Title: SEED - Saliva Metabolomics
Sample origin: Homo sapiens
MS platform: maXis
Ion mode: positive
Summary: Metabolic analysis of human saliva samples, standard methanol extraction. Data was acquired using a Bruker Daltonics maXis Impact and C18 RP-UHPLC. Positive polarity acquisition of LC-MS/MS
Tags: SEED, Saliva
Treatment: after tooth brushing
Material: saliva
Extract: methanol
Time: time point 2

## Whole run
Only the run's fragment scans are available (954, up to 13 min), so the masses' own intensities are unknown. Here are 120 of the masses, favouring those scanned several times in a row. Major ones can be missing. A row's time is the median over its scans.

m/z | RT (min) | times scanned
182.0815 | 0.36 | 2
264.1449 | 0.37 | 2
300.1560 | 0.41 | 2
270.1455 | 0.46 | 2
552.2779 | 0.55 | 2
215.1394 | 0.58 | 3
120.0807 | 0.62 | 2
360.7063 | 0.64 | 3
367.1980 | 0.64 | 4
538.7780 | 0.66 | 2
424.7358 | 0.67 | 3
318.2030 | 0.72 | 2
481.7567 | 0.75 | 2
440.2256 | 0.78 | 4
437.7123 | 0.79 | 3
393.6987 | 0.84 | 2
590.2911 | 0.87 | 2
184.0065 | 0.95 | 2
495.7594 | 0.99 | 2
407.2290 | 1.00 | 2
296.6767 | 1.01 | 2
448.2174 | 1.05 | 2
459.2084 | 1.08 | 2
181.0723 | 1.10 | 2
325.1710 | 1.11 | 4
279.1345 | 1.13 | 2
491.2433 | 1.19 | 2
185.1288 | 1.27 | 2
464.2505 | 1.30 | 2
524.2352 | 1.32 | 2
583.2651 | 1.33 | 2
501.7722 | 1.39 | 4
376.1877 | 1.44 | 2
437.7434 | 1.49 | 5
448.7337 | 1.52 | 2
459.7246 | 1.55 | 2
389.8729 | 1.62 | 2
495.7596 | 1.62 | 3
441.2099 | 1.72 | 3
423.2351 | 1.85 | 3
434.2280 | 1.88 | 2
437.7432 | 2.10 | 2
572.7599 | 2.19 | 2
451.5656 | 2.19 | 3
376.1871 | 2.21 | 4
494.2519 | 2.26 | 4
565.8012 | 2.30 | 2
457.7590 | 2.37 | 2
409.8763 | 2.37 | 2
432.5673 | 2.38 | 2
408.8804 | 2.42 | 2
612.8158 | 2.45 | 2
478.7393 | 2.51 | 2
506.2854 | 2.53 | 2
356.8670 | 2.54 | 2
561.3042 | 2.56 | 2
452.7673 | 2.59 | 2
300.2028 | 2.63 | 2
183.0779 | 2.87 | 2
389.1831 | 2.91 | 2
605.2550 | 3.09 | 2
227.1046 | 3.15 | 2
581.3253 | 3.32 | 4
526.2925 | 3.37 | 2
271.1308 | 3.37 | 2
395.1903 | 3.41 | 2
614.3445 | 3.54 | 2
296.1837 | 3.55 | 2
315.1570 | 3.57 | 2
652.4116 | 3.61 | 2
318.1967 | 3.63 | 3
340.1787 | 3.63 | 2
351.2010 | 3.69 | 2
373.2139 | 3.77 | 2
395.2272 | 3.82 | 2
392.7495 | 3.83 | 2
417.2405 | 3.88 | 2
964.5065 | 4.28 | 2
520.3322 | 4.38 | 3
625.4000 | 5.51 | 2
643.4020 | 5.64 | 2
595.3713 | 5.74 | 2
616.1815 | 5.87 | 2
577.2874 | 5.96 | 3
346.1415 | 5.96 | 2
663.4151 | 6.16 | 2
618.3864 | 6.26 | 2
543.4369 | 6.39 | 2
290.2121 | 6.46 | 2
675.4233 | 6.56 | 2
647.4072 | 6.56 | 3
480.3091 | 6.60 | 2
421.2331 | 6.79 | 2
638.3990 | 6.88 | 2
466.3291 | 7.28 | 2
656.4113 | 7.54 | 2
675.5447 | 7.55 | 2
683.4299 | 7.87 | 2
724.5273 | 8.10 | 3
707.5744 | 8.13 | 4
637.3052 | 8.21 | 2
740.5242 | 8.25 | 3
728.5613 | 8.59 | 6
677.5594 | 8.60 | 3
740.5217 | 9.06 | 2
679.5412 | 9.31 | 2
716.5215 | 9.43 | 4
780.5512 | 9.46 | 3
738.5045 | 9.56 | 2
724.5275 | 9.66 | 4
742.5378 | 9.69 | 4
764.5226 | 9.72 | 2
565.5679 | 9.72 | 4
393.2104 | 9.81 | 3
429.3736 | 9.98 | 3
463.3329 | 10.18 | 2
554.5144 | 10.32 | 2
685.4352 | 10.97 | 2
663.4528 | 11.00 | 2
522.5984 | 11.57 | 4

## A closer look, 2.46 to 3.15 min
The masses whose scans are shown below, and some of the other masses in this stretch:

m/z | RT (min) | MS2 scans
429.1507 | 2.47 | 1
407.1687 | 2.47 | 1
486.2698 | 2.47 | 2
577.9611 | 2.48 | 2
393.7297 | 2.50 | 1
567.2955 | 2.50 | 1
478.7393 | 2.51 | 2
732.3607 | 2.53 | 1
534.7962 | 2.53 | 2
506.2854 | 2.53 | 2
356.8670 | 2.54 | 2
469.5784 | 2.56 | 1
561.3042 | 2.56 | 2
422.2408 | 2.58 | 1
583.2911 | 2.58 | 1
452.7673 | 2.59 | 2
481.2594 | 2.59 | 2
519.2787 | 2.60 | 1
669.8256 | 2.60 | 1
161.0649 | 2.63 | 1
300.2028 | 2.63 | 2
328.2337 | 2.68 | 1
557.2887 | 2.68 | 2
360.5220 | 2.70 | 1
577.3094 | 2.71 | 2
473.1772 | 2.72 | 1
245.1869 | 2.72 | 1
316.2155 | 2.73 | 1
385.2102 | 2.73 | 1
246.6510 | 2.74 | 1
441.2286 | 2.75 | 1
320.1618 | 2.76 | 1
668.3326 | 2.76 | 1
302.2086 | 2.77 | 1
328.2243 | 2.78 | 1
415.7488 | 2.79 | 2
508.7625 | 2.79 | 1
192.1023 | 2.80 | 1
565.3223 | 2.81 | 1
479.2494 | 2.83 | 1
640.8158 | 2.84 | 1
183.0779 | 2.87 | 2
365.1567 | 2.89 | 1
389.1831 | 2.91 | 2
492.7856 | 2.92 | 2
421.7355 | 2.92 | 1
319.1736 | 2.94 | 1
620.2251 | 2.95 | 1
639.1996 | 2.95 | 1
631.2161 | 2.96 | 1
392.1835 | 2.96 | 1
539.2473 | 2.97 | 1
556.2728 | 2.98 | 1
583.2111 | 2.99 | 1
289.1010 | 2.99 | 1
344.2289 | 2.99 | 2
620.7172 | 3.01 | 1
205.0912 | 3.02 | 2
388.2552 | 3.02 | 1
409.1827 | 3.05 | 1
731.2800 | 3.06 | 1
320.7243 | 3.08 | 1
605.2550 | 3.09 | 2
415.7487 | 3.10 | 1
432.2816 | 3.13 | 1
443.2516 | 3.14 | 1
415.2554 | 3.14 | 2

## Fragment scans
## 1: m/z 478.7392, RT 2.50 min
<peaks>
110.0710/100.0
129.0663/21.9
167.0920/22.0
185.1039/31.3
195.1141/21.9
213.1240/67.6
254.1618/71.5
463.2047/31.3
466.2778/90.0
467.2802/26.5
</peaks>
Fragments with one fitting formula: 110.0710 C5H8N3+. Commonly read as 110.0710 (histidine immonium), though other structures fit. Formula: undetermined. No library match.

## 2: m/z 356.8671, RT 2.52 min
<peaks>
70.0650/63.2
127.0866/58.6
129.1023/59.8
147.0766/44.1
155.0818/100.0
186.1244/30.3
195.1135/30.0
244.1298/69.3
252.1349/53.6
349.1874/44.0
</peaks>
Fragments with one fitting formula: 155.0818 C7H11N2O2+, 147.0766 C5H11N2O3+, 129.1023 C6H13N2O+, 127.0866 C6H11N2O+, 70.0650 C4H8N+. Commonly read as 70.0650 (proline immonium), though other structures fit. Formula: undetermined. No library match.

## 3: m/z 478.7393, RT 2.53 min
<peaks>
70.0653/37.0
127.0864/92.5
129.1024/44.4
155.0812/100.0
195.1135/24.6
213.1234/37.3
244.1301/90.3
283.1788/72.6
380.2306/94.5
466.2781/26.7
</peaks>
Fragments with one fitting formula: 129.1024 C6H13N2O+, 70.0653 C4H8N+. Commonly read as 70.0653 (proline immonium), though other structures fit. Formula: undetermined. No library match.

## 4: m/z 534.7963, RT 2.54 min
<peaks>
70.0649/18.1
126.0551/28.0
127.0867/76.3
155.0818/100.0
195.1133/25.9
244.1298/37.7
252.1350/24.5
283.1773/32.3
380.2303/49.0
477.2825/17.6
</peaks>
Fragments with one fitting formula: 155.0818 C7H11N2O2+, 127.0867 C6H11N2O+, 126.0551 C6H8NO2+, 70.0649 C4H8N+. Commonly read as 70.0649 (proline immonium), though other structures fit. Formula: undetermined. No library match.

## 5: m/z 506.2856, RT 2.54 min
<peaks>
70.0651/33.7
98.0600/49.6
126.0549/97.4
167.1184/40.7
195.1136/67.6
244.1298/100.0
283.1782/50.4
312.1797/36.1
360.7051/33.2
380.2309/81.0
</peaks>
Fragments with one fitting formula: 167.1184 C9H15N2O+, 126.0549 C6H8NO2+, 98.0600 C5H8NO+, 70.0651 C4H8N+. Commonly read as 70.0651 (proline immonium), though other structures fit. Formula: undetermined. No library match.

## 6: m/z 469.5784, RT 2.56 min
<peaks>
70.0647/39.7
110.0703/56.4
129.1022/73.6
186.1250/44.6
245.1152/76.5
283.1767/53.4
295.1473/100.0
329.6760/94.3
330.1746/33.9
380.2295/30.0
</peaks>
Fragments with one fitting formula: 129.1022 C6H13N2O+, 70.0647 C4H8N+. Commonly read as 70.0647 (proline immonium), though other structures fit. Formula: undetermined. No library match.

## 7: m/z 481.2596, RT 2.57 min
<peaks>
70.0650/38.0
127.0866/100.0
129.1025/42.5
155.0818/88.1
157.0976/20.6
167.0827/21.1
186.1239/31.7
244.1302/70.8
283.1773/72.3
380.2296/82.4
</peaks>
Fragments with one fitting formula: 155.0818 C7H11N2O2+, 129.1025 C6H13N2O+, 127.0866 C6H11N2O+, 70.0650 C4H8N+. Commonly read as 70.0650 (proline immonium), though other structures fit. Formula: undetermined. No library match.

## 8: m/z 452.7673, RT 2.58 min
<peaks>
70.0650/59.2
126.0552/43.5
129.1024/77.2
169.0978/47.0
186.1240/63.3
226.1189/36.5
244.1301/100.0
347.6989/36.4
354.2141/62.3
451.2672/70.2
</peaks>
Fragments with one fitting formula: 129.1024 C6H13N2O+, 126.0552 C6H8NO2+, 70.0650 C4H8N+. Commonly read as 70.0650 (proline immonium), though other structures fit. Formula: undetermined. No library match.

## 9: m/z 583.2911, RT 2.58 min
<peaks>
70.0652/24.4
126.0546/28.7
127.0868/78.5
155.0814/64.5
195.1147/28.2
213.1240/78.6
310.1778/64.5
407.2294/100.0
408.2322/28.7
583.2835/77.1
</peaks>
Fragments with one fitting formula: 127.0868 C6H11N2O+, 70.0652 C4H8N+. Commonly read as 70.0652 (proline immonium), though other structures fit. Formula: undetermined. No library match.

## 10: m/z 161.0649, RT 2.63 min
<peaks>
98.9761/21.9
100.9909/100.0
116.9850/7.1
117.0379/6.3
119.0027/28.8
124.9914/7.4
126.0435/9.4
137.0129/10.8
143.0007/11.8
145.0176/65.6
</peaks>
Reads as calcium adduct ion (CaC9H13+).

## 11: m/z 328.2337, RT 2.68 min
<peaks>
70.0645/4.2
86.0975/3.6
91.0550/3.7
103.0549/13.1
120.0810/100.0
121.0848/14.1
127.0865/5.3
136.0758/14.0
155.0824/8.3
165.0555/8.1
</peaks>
Fragments with one fitting formula: 120.0810 C8H10N+, 103.0549 C8H7+. Commonly read as 120.0810 (phenylalanine immonium), though other structures fit. Formula: undetermined. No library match.

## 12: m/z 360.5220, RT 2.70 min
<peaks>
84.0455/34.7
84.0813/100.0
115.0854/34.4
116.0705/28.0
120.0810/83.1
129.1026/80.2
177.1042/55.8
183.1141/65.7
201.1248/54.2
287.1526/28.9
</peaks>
Fragments with one fitting formula: 129.1026 C6H13N2O+, 120.0810 C8H10N+, 116.0705 C5H10NO2+, 84.0813 C5H10N+. Commonly read as 120.0810 (phenylalanine immonium), 84.0813 (lysine or pipecolate immonium), though other structures fit. Formula: undetermined. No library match.

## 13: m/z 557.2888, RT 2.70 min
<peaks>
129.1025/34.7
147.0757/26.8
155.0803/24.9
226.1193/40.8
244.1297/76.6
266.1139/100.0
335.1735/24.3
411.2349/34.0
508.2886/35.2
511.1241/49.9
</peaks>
Fragments with one fitting formula: 147.0757 C5H11N2O3+, 129.1025 C6H13N2O+. Formula: undetermined. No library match.

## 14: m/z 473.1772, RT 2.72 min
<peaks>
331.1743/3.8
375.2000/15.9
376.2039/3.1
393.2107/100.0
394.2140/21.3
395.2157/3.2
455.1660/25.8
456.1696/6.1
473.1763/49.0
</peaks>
Likely formula C16H35O12P ([M+Na]+, ion C16H35NaO12P+).
Peak assignments: 473.1763 C16H35NaO12P+ (precursor) | 455.1660 C16H33NaO11P+ (loss of H2O) | 393.2107 C16H34NaO9+ (loss of HPO3) | 375.2000 C16H32NaO8+ (loss of H3PO4)
Possible structures for C16H35O12P [M+Na]+ (probability): 0.19 O=P(O)(O)OCCOCCOCCOCCOCCOCCOCCOCCO (in silico) | 0.81 something else

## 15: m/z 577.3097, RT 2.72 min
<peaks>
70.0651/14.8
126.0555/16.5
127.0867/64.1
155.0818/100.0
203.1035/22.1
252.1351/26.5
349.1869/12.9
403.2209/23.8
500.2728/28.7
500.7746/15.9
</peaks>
Fragments with one fitting formula: 155.0818 C7H11N2O2+, 127.0867 C6H11N2O+, 126.0555 C6H8NO2+, 70.0651 C4H8N+. Candidate ion formulas, none certain: C28H46N2NaO9+, score 0.09. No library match.

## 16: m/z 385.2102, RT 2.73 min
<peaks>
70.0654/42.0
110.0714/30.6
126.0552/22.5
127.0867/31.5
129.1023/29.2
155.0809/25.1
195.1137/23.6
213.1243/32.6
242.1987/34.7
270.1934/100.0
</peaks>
Fragments with one fitting formula: 129.1023 C6H13N2O+, 127.0867 C6H11N2O+, 126.0552 C6H8NO2+, 70.0654 C4H8N+. Commonly read as 70.0654 (proline immonium), though other structures fit. Formula: undetermined. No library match.

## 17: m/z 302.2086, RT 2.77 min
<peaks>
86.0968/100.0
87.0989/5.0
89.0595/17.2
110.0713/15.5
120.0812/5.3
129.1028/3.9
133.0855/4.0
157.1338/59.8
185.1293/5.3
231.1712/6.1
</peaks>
[M+H]+ of C14H27N3O4; a weak lead is Ala-Ile-Val, CCC(C)C(NC(=O)C(C)N)C(=O)NC(C(=O)O)C(C)C or something close to it.
Peak assignments: 231.1712 C11H23N2O3+ (loss of C3H5NO) | 185.1293 C9H17N2O2+ | 157.1338 C8H17N2O+ | 120.0812 C8H10N+ | 110.0713 C5H8N3+ | 86.0968 C5H12N+

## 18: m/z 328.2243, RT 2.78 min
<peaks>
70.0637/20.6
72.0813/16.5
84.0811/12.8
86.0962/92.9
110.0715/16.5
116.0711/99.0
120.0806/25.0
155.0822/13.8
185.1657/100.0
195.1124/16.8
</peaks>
Likely formula C16H29N3O4 ([M+H]+, ion C16H30N3O4+). Likely class: Carboxylic acids and derivatives.
Peak assignments: 195.1124 C10H15N2O2+ | 185.1657 C10H21N2O+ | 155.0822 C7H11N2O2+ | 120.0806 C8H10N+ | 116.0711 C5H10NO2+ | 110.0715 C5H8N3+ | 86.0962 C5H12N+ | 84.0811 C5H10N+ | 72.0813 C4H10N+
Possible structures for C16H29N3O4 [M+H]+ (probability): 0.10 Ile-Val-Pro, CCC(C)C(N)C(=O)NC(C(=O)N1CCCC1C(=O)O)C(C)C | 0.08 Val-Ile-Pro, CCC(C)C(NC(=O)C(N)C(C)C)C(=O)N1CCCC1C(=O)O | 0.06 Leu-Val-Pro, CC(C)CC(N)C(=O)NC(C(=O)N1CCCC1C(=O)O)C(C)C | 0.04 Val-Leu-Pro, CC(C)CC(NC(=O)C(N)C(C)C)C(=O)N1CCCC1C(=O)O | 0.72 something else

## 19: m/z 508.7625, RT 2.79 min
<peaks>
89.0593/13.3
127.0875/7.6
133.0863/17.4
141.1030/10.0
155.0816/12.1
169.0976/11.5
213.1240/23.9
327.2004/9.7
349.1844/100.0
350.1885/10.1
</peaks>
Fragments with one fitting formula: 155.0816 C7H11N2O2+, 141.1030 C7H13N2O+, 127.0875 C6H11N2O+, 89.0593 C4H9O2+. Formula: undetermined. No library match.

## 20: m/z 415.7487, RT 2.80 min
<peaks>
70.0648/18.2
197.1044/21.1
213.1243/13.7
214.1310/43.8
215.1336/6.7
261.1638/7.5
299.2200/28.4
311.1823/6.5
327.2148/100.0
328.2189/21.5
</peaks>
Fragments with one fitting formula: 70.0648 C4H8N+. Commonly read as 70.0648 (proline immonium), though other structures fit. Formula: undetermined. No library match.

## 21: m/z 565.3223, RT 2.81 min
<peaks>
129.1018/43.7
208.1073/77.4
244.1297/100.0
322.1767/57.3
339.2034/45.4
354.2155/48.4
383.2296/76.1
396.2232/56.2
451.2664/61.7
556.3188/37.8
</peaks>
Formula: undetermined. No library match.

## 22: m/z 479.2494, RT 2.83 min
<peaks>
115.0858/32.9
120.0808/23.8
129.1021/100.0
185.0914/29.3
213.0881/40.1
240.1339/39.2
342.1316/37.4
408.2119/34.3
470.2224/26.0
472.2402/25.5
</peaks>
Best ion formula, uncertain: C23H35N4O7+. This spectrum alone may not be enough to confirm it.
Peak assignments: 408.2119 C20H30N3O6+ (loss of C3H5NO) | 240.1339 C11H18N3O3+ | 213.0881 C9H13N2O4+ | 185.0914 C8H13N2O3+ | 129.1021 C6H13N2O+ | 120.0808 C8H10N+ | 115.0858 C5H11N2O+

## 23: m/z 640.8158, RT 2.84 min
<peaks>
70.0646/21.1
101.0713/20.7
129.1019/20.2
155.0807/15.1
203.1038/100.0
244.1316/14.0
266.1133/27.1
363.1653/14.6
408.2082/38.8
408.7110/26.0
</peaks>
Fragments with one fitting formula: 101.0713 C4H9N2O+, 70.0646 C4H8N+. Commonly read as 70.0646 (proline immonium), though other structures fit. Formula: undetermined. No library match.

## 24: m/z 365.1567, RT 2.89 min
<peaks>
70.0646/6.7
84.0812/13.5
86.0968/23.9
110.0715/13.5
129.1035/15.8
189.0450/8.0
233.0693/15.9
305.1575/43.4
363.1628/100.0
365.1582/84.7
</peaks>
Fragments with one fitting formula: 86.0968 C5H12N+, 84.0812 C5H10N+, 70.0646 C4H8N+. Commonly read as 86.0968 (leucine or isoleucine immonium), though other structures fit. Formula: undetermined. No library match.

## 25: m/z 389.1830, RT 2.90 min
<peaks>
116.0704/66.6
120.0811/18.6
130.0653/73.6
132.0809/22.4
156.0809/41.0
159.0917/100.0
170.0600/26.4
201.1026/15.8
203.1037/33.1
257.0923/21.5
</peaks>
Likely NC(Cc1c[nH]c2ccccc12)C(=O)NC(CO)C(=O)N1CCCC1C(=O)O or a close isomer (C19H24N4O5, [M+H]+). Likely class: Carboxylic acids and derivatives.
Peak assignments: 257.0923 C14H13N2O3+ | 203.1037 C8H15N2O4+ | 201.1026 C12H13N2O+ | 170.0600 C11H8NO+ | 159.0917 C10H11N2+ | 156.0809 C11H10N+ | 132.0809 C9H10N+ | 130.0653 C9H8N+ | 120.0811 C8H10N+ | 116.0704 C5H10NO2+

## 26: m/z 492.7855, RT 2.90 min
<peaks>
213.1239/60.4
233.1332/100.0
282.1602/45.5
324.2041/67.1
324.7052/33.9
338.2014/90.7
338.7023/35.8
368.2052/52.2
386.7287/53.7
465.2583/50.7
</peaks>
Formula: undetermined. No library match.

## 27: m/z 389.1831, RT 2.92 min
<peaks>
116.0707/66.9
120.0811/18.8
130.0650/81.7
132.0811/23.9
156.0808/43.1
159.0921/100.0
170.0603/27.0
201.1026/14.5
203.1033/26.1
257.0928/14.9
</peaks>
Likely NC(Cc1c[nH]c2ccccc12)C(=O)NC(CO)C(=O)N1CCCC1C(=O)O or a close isomer (C19H24N4O5, [M+H]+). Likely class: Carboxylic acids and derivatives.
Peak assignments: 257.0928 C14H13N2O3+ | 203.1033 C8H15N2O4+ | 201.1026 C12H13N2O+ | 170.0603 C11H8NO+ | 159.0921 C10H11N2+ | 156.0808 C11H10N+ | 132.0811 C9H10N+ | 130.0650 C9H8N+ | 120.0811 C8H10N+ | 116.0707 C5H10NO2+

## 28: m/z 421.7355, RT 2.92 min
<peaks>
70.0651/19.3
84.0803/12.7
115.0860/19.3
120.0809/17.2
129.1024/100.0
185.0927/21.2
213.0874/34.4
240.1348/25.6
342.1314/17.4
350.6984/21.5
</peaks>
Fragments with one fitting formula: 129.1024 C6H13N2O+, 120.0809 C8H10N+, 115.0860 C5H11N2O+, 84.0803 C5H10N+, 70.0651 C4H8N+. Commonly read as 120.0809 (phenylalanine immonium), 70.0651 (proline immonium), though other structures fit. Formula: undetermined. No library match.

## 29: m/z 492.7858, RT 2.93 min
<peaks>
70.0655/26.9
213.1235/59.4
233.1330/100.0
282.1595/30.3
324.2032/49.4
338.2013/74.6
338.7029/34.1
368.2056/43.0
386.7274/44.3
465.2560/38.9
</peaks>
Fragments with one fitting formula: 70.0655 C4H8N+. Commonly read as 70.0655 (proline immonium), though other structures fit. Formula: undetermined. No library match.

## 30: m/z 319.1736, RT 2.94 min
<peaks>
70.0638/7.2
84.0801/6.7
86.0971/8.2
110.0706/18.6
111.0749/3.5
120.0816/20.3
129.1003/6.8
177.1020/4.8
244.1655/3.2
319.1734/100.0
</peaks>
Fragments with one fitting formula: 120.0816 C8H10N+, 110.0706 C5H8N3+, 86.0971 C5H12N+, 84.0801 C5H10N+. Commonly read as 120.0816 (phenylalanine immonium), 110.0706 (histidine immonium), 86.0971 (leucine or isoleucine immonium), though other structures fit. Formula: undetermined. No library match.

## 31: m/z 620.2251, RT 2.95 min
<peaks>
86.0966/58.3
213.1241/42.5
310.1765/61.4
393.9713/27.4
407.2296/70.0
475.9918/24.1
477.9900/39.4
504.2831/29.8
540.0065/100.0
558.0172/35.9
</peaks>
Fragments with one fitting formula: 86.0966 C5H12N+. Commonly read as 86.0966 (leucine or isoleucine immonium), though other structures fit. Formula: undetermined. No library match.

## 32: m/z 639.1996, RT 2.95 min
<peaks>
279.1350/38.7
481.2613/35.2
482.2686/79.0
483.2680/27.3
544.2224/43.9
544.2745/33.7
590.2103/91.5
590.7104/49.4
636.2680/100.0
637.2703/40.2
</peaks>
Formula: undetermined. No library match.

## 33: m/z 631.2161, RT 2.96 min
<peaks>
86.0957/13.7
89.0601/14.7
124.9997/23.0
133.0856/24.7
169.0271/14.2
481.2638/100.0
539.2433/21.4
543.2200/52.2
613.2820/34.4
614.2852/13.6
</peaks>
Fragments with one fitting formula: 89.0601 C4H9O2+, 86.0957 C5H12N+. Formula: undetermined. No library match.

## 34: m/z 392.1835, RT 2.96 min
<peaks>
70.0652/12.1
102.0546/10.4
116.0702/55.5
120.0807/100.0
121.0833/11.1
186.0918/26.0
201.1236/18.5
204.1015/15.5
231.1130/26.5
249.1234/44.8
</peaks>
Likely Glu-Phe-Pro, NC(CCC(=O)O)C(=O)NC(Cc1ccccc1)C(=O)N1CCCC1C(=O)O or a close isomer (C19H25N3O6, [M+H]+). Likely class: Carboxylic acids and derivatives.
Peak assignments: 249.1234 C13H17N2O3+ | 231.1130 C13H15N2O2+ | 204.1015 C12H14NO2+ | 201.1236 C9H17N2O3+ | 186.0918 C12H12NO+ | 120.0807 C8H10N+ | 116.0702 C5H10NO2+ | 102.0546 C4H8NO2+ | 70.0652 C4H8N+

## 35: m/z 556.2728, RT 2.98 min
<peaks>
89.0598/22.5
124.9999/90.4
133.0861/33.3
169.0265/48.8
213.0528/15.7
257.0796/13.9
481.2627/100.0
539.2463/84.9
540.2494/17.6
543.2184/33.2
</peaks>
Likely formula C20H43O14P ([M+NH4]+, ion C20H47NO14P+). Likely class: Organic phosphoric acids and derivatives.
Peak assignments: 539.2463 C20H44O14P+ (loss of NH3) | 213.0528 C6H14O6P+ | 169.0265 C4H10O5P+ | 124.9999 C2H6O4P+ | 89.0598 C4H9O2+
Possible structures for C20H43O14P [M+NH4]+ (probability): 0.14 O=P(O)(O)OCCOCCOCCOCCOCCOCCOCCOCCOCCOCCO (in silico) | 0.05 O=P(O)(OCCOCCOCCOCCOCCO)OCCOCCOCCOCCOCCO (in silico) | 0.81 something else

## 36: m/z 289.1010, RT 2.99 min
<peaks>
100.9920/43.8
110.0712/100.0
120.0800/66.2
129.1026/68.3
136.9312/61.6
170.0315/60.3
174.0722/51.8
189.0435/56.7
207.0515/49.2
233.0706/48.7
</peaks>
Fragments with one fitting formula: 129.1026 C6H13N2O+, 120.0800 C8H10N+, 110.0712 C5H8N3+. Commonly read as 120.0800 (phenylalanine immonium), 110.0712 (histidine immonium), though other structures fit. Formula: undetermined. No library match.

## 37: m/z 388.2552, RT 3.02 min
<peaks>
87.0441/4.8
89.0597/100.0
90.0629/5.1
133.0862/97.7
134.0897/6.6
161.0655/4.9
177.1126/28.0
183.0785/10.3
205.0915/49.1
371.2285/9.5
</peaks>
Likely Octaethylene glycol, OCCOCCOCCOCCOCCOCCOCCOCCO (C16H34O9, [M+NH4]+).
Peak assignments: 371.2285 C16H35O9+ (loss of NH3) | 89.0597 C4H9O2+ from *CCOCCO | 87.0441 C4H7O2+
Possible structures for C16H34O9 [M+NH4]+ (probability): 0.87 Octaethylene glycol, OCCOCCOCCOCCOCCOCCOCCOCCO | 0.13 something else

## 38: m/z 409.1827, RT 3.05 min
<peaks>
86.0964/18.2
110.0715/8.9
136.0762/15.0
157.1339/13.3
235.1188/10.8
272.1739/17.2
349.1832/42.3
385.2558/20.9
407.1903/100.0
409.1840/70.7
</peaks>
Fragments with one fitting formula: 157.1339 C8H17N2O+, 136.0762 C8H10NO+, 86.0964 C5H12N+. Commonly read as 86.0964 (leucine or isoleucine immonium), though other structures fit. Formula: undetermined. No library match.

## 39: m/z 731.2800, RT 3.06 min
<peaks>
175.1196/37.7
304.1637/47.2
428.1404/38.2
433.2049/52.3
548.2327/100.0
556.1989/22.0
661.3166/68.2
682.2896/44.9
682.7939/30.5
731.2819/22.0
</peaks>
Formula: undetermined. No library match.

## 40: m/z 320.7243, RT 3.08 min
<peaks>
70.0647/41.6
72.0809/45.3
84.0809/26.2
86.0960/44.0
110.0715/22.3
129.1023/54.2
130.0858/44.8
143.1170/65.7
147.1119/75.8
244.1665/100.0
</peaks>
Fragments with one fitting formula: 86.0960 C5H12N+, 84.0809 C5H10N+, 72.0809 C4H10N+, 70.0647 C4H8N+. Commonly read as 86.0960 (leucine or isoleucine immonium), 84.0809 (lysine or pipecolate immonium), 70.0647 (proline immonium), though other structures fit. Formula: undetermined. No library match.

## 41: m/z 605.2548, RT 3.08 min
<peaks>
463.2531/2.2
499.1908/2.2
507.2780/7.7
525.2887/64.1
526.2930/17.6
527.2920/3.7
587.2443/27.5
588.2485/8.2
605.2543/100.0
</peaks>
Likely formula C22H47O15P ([M+Na]+, ion C22H47NaO15P+).
Peak assignments: 605.2543 C22H47NaO15P+ (precursor) | 587.2443 C22H45NaO14P+ (loss of H2O) | 525.2887 C22H46NaO12+ (loss of HPO3) | 507.2780 C22H44NaO11+ (loss of H3PO4)
Possible structures for C22H47O15P [M+Na]+ (probability): 0.15 O=P(O)(O)OCCOCCOCCOCCOCCOCCOCCOCCOCCOCCOCCO (in silico) | 0.85 something else

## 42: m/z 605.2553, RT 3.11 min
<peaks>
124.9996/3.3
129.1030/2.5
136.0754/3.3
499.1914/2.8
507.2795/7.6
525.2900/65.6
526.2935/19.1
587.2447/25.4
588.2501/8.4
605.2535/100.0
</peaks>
Likely formula C22H47O15P ([M+Na]+, ion C22H47NaO15P+).
Peak assignments: 605.2535 C22H47NaO15P+ (precursor) | 587.2447 C22H45NaO14P+ (loss of H2O) | 525.2900 C22H46NaO12+ (loss of HPO3) | 507.2795 C22H44NaO11+ (loss of H3PO4) | 499.1914 C18H37NaO12P+
Possible structures for C22H47O15P [M+Na]+ (probability): 0.15 O=P(O)(O)OCCOCCOCCOCCOCCOCCOCCOCCOCCOCCOCCO (in silico) | 0.85 something else

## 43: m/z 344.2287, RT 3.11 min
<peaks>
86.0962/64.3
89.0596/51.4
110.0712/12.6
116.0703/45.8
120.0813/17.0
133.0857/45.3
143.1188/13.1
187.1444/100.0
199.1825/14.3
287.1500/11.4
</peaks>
Composition C14H34NO8+; not identified further. Likely class: Organooxygen compounds. A better scan would help confirm this.
Peak assignments: 89.0596 C4H9O2+

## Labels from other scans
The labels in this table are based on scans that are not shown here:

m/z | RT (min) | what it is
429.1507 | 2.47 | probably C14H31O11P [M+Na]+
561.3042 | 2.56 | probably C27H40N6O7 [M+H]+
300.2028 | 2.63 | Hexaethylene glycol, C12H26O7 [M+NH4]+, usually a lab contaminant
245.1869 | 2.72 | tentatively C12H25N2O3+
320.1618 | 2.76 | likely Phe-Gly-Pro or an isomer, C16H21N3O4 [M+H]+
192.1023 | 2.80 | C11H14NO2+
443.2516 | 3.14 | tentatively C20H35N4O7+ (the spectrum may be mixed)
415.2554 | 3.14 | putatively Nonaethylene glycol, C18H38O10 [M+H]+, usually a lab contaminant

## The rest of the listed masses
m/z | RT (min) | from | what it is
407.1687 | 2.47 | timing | probably [M+H]+ of the molecule that gives 429.1507 (C14H31O11P)
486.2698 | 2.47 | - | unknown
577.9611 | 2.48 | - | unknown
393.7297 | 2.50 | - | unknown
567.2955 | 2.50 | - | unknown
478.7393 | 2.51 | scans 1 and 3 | unknown
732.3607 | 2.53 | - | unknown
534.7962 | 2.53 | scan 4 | unknown
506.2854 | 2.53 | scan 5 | unknown
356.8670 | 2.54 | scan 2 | unknown
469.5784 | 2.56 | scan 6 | unknown
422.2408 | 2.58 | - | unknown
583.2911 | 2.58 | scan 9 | unknown
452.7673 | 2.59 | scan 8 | unknown
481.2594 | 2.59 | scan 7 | unknown
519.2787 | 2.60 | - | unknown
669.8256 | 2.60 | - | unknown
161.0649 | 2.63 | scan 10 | probably a calcium adduct ion, in a PEG-type series, so probably a contaminant
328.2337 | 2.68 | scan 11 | unknown
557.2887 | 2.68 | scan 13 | unknown
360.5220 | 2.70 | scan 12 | unknown
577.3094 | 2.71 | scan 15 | unknown
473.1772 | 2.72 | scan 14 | probably C16H35O12P [M+Na]+
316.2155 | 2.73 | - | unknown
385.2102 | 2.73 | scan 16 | unknown
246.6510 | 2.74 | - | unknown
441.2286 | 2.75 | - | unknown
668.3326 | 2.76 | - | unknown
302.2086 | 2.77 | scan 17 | tentatively Ala-Ile-Val or an isomer, C14H27N3O4 [M+H]+
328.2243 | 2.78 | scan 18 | probably C16H29N3O4 [M+H]+
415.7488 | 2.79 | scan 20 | unknown
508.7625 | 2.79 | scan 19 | unknown
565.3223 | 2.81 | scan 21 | unknown
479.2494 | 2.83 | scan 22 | tentatively C23H35N4O7+
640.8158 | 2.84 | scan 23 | unknown
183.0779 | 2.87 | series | probably a PEG-type polymer or detergent, in a series with steps of C2H4O
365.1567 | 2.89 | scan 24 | unknown
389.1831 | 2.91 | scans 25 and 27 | likely NC(Cc1c[nH]c2ccccc12)C(=O)NC(CO)C(=O)N1CCCC1C(=O)O or an isomer, C19H24N4O5 [M+H]+
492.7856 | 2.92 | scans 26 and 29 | unknown
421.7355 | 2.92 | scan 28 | unknown
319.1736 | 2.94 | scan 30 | unknown
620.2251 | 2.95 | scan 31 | unknown
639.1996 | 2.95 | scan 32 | unknown
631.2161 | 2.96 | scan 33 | unknown
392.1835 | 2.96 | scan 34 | likely Glu-Phe-Pro or an isomer, C19H25N3O6 [M+H]+
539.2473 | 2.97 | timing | probably [M+H]+ of the molecule that gives 556.2728 (C20H43O14P)
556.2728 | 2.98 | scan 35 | probably C20H43O14P [M+NH4]+
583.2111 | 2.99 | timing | probably [M+2Na-H]+ of the molecule that gives 556.2728 (C20H43O14P)
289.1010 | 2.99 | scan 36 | unknown
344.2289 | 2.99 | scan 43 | probably C14H34NO8+, in a PEG-type series, so probably a contaminant
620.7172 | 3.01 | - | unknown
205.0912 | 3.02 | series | probably a PEG-type polymer or detergent, in a series with steps of C2H4O
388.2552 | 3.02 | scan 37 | likely Octaethylene glycol, C16H34O9 [M+NH4]+, usually a lab contaminant
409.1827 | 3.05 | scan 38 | unknown
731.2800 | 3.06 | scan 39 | unknown
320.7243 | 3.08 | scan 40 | unknown
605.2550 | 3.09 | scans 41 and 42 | probably C22H47O15P [M+Na]+
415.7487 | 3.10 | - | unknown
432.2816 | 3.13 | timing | probably [M+NH4]+ of the molecule that gives 415.2554 (putatively Nonaethylene glycol), usually a lab contaminant

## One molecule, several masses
- At 2.47 min, 2 masses probably come from one molecule, C14H31O11P: 429.1507 [M+Na]+ and 407.1687 [M+H]+.
- At 2.98 min, 3 masses probably come from one molecule, C20H43O14P: 556.2728 [M+NH4]+, 539.2473 [M+H]+ and 583.2111 [M+2Na-H]+.
- At 3.14 min, 2 masses probably come from one molecule, putatively Nonaethylene glycol (C18H38O10), usually a lab contaminant: 415.2554 [M+H]+ and 432.2816 [M+NH4]+.